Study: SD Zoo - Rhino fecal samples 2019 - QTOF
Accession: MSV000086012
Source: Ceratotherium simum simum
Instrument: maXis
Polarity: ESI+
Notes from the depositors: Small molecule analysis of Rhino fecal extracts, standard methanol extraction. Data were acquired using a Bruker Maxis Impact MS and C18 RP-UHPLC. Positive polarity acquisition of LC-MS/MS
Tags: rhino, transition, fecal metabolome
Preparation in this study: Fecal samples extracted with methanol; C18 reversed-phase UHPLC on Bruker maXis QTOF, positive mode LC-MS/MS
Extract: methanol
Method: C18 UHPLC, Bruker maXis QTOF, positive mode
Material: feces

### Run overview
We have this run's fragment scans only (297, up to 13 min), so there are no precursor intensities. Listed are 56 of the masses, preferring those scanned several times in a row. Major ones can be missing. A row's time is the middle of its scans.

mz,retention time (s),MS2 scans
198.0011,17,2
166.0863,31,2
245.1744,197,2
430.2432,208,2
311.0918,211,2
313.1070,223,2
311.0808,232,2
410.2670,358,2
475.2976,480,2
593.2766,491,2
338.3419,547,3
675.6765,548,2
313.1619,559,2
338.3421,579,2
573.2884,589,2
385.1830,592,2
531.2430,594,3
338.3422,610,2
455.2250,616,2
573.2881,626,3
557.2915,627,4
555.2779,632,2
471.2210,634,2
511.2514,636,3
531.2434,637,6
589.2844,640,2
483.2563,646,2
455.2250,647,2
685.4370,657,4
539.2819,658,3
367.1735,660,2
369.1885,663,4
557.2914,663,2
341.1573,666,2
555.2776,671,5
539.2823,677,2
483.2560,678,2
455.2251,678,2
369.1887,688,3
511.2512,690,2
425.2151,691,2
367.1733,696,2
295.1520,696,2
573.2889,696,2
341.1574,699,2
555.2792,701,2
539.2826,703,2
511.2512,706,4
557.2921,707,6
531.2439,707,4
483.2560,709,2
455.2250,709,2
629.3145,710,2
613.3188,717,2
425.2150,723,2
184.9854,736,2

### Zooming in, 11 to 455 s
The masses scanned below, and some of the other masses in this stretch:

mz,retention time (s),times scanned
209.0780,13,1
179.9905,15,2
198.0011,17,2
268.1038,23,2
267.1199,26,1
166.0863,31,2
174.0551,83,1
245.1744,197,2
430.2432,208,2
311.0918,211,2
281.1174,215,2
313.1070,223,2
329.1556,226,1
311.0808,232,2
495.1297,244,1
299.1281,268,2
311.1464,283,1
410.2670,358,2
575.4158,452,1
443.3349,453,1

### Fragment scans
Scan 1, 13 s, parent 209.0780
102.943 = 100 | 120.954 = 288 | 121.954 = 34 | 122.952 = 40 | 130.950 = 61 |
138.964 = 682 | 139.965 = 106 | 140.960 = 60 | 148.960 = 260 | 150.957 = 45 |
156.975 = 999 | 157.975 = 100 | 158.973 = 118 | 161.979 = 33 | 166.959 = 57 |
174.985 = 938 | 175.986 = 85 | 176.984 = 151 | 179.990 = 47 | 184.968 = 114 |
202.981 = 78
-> Reads as inorganic or metal-containing ion.

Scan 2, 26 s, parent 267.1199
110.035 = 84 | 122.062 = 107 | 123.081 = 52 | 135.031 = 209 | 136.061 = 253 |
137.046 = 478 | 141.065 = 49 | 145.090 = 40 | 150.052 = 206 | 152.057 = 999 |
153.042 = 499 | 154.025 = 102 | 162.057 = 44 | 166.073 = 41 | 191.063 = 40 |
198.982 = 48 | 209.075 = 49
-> C10H15N6O3+; most likely C10H14N6O3 as [M+H]+. No structure assigned.
Assigned peaks:
  110.035 = C4H4N3O+
  135.031 = C5H3N4O+
  136.061 = C5H6N5+
  152.057 = C5H6N5O+
  154.025 = C5H4N3O3+
  166.073 = C6H8N5O+

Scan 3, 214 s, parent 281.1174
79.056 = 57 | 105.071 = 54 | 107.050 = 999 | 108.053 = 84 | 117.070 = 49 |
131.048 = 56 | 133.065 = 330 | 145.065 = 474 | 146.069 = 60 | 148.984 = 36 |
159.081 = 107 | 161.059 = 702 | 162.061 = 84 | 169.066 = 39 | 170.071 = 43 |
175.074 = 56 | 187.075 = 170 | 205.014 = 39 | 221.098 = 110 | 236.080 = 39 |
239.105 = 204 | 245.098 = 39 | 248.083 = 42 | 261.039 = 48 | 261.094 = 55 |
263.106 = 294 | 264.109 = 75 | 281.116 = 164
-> Ion formula C18H17O3+; adduct and structure open.
Assigned peaks:
  105.071 = C8H9+
  107.050 = C7H7O+
  117.070 = C9H9+
  131.048 = C9H7O+
  133.065 = C9H9O+
  145.065 = C10H9O+
  159.081 = C11H11O+
  161.059 = C10H9O2+
  187.075 = C12H11O2+
  263.106 = C18H15O2+
  281.116 = precursor
Candidates, with the chance of each:
  Enterolactone, O=C1OCC(Cc2cccc(O)c2)C1Cc1cccc(O)c1 as [M+H-H2O]+: 0.24
  O=CC(=Cc1ccc(O)cc1)CC=Cc1ccc(O)cc1 as [M+H]+: 0.09
  something else: 0.67

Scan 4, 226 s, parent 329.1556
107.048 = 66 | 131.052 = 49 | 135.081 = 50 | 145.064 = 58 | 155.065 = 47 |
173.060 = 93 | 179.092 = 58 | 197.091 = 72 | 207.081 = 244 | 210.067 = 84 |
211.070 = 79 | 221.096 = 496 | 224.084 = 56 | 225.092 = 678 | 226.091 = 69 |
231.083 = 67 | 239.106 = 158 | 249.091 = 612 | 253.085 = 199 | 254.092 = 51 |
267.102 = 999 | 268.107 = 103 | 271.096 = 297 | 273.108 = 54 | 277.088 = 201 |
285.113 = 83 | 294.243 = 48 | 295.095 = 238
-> Reads as metal adduct ion.

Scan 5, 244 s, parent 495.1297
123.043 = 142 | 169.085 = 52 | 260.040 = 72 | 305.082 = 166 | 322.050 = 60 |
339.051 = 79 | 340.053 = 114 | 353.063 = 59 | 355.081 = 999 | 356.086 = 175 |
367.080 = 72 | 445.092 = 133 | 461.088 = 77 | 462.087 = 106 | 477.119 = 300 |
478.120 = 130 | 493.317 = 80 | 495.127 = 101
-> C26H23O10+; most likely C26H22O10 as [M+H]+. No structure assigned.
Assigned peaks:
  169.085 = C9H13O3+
  305.082 = C19H13O4+
  339.051 = C18H11O7+
  355.081 = C19H15O7+
  367.080 = C20H15O7+
  445.092 = C25H17O8+
  461.088 = C25H17O9+
  477.119 = C26H21O9+
  495.127 = precursor

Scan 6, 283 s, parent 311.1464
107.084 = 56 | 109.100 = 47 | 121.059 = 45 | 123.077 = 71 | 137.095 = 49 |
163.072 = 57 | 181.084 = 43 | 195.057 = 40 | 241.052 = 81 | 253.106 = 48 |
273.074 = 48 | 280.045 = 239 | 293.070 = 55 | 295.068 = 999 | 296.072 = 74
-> Ion formula probably C14H24NaO6+. This spectrum alone may not be enough to confirm it. Much of the strong signal is not assigned to this ion.

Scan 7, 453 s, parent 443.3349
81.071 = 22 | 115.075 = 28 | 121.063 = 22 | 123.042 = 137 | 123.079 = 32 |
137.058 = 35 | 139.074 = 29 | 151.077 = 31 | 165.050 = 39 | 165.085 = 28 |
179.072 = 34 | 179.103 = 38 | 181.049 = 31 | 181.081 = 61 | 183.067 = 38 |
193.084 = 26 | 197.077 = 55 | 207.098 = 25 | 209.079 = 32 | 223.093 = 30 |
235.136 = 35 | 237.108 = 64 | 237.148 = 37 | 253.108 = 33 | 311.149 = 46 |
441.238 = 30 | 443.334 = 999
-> Fragments with one fitting formula: 151.077 C9H11O2+, 81.071 C6H9+. No formula scored well. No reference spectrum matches.

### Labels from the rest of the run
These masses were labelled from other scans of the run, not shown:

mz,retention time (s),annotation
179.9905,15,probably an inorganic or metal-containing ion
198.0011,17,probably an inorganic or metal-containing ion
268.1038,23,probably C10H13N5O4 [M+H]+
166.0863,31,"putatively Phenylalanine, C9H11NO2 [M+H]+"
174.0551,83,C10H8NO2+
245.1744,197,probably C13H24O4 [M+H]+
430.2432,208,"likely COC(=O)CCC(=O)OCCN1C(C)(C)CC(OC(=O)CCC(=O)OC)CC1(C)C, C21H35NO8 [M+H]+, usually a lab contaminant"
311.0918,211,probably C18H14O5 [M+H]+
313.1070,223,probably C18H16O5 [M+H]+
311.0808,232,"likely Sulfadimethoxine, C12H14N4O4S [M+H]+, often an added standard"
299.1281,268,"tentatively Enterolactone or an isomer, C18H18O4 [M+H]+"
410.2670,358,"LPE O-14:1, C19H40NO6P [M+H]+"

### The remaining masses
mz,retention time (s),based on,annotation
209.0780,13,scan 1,probably an inorganic or metal-containing ion
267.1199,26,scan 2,probably C10H14N6O3 [M+H]+
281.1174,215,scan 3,C18H17O3+
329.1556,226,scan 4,probably a metal adduct ion
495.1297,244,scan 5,probably C26H22O10 [M+H]+
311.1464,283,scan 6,tentatively C14H24NaO6+ (the spectrum may be mixed)
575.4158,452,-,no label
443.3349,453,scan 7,no label